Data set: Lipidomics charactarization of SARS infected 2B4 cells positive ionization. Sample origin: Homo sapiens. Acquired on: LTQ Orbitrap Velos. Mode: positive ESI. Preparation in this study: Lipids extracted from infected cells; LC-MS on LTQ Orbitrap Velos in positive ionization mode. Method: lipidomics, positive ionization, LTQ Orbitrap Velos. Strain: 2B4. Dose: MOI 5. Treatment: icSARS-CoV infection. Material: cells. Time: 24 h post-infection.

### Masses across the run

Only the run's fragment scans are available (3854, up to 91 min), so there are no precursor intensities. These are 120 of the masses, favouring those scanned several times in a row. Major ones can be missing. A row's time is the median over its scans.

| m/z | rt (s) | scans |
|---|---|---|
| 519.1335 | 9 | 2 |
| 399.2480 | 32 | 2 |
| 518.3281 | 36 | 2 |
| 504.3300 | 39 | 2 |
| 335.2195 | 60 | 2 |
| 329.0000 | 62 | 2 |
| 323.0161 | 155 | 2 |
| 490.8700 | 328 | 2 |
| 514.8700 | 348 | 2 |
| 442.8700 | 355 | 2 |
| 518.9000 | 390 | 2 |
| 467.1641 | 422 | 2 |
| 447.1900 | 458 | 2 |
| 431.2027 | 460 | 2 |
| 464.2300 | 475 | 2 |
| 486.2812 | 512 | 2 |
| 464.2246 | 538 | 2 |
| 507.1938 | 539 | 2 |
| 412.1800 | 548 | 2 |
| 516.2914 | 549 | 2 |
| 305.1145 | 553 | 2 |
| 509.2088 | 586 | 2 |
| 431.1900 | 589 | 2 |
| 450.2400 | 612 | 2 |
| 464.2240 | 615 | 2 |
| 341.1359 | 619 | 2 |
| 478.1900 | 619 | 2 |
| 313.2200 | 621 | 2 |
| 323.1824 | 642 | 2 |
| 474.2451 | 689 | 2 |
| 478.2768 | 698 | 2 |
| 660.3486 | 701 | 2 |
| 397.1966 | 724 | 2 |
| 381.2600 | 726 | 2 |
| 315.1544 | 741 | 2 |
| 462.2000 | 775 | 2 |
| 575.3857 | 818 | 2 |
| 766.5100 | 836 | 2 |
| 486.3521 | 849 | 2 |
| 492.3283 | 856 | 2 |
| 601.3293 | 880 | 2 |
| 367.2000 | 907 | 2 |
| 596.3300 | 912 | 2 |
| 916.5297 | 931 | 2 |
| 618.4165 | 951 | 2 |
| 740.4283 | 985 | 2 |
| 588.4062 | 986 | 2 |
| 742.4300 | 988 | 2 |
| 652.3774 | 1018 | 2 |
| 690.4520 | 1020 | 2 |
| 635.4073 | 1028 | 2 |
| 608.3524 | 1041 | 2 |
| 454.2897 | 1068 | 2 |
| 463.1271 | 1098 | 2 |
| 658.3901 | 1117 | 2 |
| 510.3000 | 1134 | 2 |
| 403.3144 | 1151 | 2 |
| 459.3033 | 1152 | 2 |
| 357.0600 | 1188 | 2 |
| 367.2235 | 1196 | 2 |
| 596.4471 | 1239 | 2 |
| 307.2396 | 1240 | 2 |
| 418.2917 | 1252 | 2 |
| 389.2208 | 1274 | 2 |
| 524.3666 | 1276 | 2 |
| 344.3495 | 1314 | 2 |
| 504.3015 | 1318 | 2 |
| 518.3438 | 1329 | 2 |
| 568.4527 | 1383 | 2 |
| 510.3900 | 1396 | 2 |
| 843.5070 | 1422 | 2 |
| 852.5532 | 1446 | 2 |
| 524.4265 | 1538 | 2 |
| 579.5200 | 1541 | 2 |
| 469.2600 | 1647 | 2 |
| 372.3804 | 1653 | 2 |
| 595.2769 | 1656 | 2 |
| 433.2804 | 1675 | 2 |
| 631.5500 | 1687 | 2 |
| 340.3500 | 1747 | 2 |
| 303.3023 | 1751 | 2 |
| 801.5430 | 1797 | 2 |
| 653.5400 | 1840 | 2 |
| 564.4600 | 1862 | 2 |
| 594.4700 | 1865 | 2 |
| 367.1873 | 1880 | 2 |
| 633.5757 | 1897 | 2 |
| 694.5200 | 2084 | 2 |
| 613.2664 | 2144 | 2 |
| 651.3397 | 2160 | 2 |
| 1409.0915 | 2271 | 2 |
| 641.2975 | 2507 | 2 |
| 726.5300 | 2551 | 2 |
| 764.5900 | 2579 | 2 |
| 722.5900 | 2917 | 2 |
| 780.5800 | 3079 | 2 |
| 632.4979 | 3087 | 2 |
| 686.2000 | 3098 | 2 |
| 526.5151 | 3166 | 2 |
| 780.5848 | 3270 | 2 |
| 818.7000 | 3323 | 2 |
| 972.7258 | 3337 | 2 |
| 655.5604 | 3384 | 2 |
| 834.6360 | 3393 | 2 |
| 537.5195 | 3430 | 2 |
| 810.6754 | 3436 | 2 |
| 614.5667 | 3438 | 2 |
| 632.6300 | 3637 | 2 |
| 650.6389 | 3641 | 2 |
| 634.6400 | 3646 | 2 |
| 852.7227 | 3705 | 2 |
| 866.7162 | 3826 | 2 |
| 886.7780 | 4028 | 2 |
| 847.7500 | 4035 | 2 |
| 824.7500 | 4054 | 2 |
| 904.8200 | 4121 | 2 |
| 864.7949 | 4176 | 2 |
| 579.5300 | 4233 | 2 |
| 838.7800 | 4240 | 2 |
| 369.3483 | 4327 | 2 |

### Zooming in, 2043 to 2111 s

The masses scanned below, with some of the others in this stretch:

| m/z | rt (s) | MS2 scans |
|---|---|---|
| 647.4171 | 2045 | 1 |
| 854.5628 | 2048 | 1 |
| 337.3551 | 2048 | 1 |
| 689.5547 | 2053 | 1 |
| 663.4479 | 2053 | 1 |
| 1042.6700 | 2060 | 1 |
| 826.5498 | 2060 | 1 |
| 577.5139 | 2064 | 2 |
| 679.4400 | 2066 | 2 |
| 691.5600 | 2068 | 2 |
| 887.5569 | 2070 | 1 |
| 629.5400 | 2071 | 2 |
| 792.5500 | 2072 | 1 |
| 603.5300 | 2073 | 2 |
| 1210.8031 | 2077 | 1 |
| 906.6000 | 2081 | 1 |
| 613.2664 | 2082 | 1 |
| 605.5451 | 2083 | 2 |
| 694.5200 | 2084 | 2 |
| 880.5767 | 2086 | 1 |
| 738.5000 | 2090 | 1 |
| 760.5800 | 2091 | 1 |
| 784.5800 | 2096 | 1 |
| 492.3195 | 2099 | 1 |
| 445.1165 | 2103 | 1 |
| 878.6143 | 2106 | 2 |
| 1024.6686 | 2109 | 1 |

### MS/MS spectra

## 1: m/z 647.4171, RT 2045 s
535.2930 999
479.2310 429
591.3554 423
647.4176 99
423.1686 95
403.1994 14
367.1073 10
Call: Mass differences fit C4H8 to 591.3554. Tentative formulas, best first: C41H60O4P+ 0.46; C31H59N4O10+ 0.11.

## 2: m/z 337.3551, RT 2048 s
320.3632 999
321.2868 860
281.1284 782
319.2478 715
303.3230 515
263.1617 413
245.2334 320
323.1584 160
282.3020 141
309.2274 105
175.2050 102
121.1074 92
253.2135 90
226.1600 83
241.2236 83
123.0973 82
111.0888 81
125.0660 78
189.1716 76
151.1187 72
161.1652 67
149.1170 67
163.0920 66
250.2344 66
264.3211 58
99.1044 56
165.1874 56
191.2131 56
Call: Ion formula probably C22H45N2+. Some main peaks are unassigned, so the spectrum may be mixed.

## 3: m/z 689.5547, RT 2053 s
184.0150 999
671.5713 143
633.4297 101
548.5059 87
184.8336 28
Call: Ion formula probably C38H78N2O6P+. This scan alone may not settle the call. Confidence 0.89.
Peak assignments: 184.0150: C7H7NO3P+

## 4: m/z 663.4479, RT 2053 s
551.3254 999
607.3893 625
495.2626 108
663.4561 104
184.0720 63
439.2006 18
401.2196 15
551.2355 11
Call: [M+H]+ of C42H63O4P; probably Tris(2,4-di-tert-butylphenyl)phosphate, CC(C)(C)c1ccc(OP(=O)(Oc2ccc(C(C)(C)C)cc2C(C)(C)C)Oc2ccc(C(C)(C)C)cc2C(C)(C)C)c(C(C)(C)C)c1 or a near isomer. Confidence 0.77. Class: Organic phosphoric acids and derivatives.
Peak assignments: 495.2626: C30H40O4P+; 551.3254: C34H48O4P+; 663.4561: precursor
Ranked candidates for C42H63O4P [M+H]+: Tris(2,4-di-tert-butylphenyl)phosphate, CC(C)(C)c1ccc(OP(=O)(Oc2ccc(C(C)(C)C)cc2C(C)(C)C)Oc2ccc(C(C)(C)C)cc2C(C)(C)C)c(C(C)(C)C)c1 0.38; other 0.62

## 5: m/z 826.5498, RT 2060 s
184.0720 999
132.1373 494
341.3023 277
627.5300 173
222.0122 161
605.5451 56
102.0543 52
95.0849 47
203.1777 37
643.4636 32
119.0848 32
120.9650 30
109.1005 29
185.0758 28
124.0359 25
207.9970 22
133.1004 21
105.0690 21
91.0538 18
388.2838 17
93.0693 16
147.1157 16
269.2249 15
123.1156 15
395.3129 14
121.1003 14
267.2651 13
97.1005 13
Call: Small ions: 132.1373 C7H18NO+, 102.0543 C4H8NO2+.

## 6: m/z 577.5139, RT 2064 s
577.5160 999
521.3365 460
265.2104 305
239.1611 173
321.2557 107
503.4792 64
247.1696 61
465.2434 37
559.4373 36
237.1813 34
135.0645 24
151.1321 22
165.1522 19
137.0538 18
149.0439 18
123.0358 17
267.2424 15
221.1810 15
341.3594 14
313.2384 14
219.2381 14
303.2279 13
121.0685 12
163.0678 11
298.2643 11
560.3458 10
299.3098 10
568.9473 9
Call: Ion formula probably C37H69O4+. This scan alone may not settle the call. Some main peaks are unassigned, so the spectrum may be mixed.

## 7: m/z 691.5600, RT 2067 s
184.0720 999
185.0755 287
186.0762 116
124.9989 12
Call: Ion formula probably C38H78N2O6P+. What was isolated is the M+2 isotope of that ion. Confidence 0.63.

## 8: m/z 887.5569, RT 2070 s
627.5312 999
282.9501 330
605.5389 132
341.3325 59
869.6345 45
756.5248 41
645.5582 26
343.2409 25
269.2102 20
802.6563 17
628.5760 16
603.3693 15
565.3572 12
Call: Ion C47H84O13P+, likely [M+H]+ of C47H83O13P; structure open. Confidence 0.82.
Peak assignments: 627.5312: C41H71O4+

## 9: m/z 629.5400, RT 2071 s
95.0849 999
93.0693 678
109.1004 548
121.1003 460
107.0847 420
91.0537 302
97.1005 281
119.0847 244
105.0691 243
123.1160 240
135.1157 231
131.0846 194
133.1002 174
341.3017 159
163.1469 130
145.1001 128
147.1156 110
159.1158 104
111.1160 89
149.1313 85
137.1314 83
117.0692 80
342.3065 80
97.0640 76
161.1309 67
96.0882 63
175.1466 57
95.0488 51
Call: Small ions: 163.1469 C12H19+, 161.1309 C12H17+, 159.1158 C12H15+, 149.1313 C11H17+, 147.1156 C11H15+, 145.1001 C11H13+, 137.1314 C10H17+, 135.1157 C10H15+, 133.1002 C10H13+, 131.0846 C10H11+, 123.1160 C9H15+, 121.1003 C9H13+, 119.0847 C9H11+, 117.0692 C9H9+, 111.1160 C8H15+, 109.1004 C8H13+, 107.0847 C8H11+, 105.0691 C8H9+, 97.1005 C7H13+, 97.0640 C6H9O+, 95.0849 C7H11+, 95.0488 C6H7O+, 93.0693 C7H9+, 91.0537 C7H7+. Often a marker: 91.0537 (benzyl or tropylium); isomers are possible.

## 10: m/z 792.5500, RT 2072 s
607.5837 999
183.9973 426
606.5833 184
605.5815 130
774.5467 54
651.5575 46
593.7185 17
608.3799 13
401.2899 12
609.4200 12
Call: Ion formula probably C45H79NO8P+. This scan alone may not settle the call.

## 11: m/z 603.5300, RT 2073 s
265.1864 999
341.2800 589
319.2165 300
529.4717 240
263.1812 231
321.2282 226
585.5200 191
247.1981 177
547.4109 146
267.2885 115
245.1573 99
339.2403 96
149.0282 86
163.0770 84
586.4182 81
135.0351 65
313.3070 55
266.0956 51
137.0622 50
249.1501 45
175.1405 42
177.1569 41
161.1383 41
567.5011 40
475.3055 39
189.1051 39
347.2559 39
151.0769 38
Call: The ion is C39H71O4+. This scan alone may not settle the call.

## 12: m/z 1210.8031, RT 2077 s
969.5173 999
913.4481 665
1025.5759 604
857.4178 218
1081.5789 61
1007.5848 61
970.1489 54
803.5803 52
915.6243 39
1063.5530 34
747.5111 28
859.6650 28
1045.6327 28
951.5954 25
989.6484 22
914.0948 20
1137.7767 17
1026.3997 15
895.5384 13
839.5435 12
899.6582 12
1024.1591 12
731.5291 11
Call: Ion formula probably C61H109N11NaO12+. This scan alone may not settle the call. Some main peaks are unassigned, so the spectrum may be mixed.

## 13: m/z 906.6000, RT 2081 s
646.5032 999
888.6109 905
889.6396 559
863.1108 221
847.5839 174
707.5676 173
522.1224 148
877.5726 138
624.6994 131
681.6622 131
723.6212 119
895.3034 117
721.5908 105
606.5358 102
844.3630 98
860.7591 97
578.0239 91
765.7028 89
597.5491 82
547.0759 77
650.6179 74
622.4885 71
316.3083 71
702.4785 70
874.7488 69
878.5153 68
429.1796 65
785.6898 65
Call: Tentatively the lipid PI 38:3 (C47H85O13P, [M+NH4]+).

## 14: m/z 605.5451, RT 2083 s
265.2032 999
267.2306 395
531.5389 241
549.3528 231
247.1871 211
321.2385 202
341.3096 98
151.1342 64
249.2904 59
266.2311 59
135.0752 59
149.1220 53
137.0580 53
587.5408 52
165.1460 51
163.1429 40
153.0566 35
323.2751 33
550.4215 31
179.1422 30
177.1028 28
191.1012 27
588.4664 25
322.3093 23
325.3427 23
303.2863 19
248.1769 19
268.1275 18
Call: The ion is C39H73O4+. This scan alone may not settle the call.

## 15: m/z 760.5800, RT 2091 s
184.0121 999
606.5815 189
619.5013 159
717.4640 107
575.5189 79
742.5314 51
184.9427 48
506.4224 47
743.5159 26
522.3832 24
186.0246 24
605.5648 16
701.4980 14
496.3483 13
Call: Likely the lipid PC 34:1 (C42H83NO8P, [M]+). This scan alone may not settle the call. Confidence 0.73.
Peak assignments: 619.5013: C35H72O6P+

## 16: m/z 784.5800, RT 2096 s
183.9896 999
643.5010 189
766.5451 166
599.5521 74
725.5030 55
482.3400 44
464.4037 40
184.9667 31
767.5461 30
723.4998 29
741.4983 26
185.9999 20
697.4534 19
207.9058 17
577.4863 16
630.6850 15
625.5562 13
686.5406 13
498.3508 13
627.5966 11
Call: Ion formula probably C44H83NO8P+. This scan alone may not settle the call. Confidence 0.75.
Peak assignments: 183.9896: C7H5O4P+•; 643.5010: C37H72O6P+; 725.5030: C41H74O8P+ (C3H9N lost); 766.5451: C44H79O8P+•

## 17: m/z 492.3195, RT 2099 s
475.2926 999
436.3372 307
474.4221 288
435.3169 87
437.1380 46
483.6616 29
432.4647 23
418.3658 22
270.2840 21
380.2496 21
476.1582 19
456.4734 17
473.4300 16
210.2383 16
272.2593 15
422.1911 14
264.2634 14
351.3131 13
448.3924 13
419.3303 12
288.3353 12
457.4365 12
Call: Ion formula probably C28H47NO4P+. Another ion of the same compound would help confirm this. Confidence 0.84.
Peak assignments: 475.2926: C28H44O4P+ (NH3 lost)

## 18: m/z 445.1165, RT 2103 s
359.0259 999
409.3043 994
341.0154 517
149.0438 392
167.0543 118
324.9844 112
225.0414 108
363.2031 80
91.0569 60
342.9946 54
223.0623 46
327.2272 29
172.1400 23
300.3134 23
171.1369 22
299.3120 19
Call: Likely siloxane background ion. Confidence 0.95.

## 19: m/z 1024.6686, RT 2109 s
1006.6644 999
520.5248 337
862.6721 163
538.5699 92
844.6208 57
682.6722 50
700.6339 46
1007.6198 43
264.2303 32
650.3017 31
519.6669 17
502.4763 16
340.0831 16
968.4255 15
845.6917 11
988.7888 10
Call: Ion formula probably C52H98NO18+. This scan alone may not settle the call.

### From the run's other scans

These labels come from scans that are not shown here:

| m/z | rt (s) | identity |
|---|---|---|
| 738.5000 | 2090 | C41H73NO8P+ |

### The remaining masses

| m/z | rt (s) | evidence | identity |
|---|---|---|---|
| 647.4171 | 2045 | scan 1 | unknown |
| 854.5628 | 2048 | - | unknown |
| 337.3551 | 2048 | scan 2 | tentatively C22H45N2+ (the spectrum may be mixed) |
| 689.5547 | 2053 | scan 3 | tentatively C38H78N2O6P+ |
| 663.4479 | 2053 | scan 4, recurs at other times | likely Tris(2,4-di-tert-butylphenyl)phosphate or an isomer, C42H63O4P [M+H]+, usually a lab contaminant (perhaps background, or a peak's tail) |
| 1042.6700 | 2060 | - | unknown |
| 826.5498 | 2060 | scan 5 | unknown |
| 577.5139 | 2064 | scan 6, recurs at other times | tentatively C37H69O4+ (the spectrum may be mixed) (perhaps background, or a peak's tail) |
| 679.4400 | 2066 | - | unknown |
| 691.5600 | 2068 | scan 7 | perhaps an isotope peak of C38H78N2O6P+ |
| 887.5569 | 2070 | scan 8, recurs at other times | probably C47H83O13P [M+H]+ (perhaps background, or a peak's tail) |
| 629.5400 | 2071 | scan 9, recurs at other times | unknown (perhaps background, or a peak's tail) |
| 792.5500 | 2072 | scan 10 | tentatively C45H79NO8P+ |
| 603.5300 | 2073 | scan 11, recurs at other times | probably C39H71O4+ (perhaps background, or a peak's tail) |
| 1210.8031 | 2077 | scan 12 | tentatively C61H109N11NaO12+ (the spectrum may be mixed) |
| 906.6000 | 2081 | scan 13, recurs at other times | tentatively PI 38:3, C47H85O13P [M+NH4]+ (perhaps background, or a peak's tail) |
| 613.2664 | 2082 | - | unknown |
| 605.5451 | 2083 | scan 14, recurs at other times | probably C39H73O4+ (perhaps background, or a peak's tail) |
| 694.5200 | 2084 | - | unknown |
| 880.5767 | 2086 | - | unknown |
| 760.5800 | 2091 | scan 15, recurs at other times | likely PC 34:1, C42H83NO8P [M]+ (perhaps background, or a peak's tail) |
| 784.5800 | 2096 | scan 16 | tentatively C44H83NO8P+ |
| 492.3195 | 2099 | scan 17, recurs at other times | tentatively C28H47NO4P+ (perhaps background, or a peak's tail) |
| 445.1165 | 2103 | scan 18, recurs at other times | probably a siloxane background ion (perhaps background, or a peak's tail) |
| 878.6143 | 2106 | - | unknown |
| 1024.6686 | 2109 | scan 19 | tentatively C52H98NO18+ |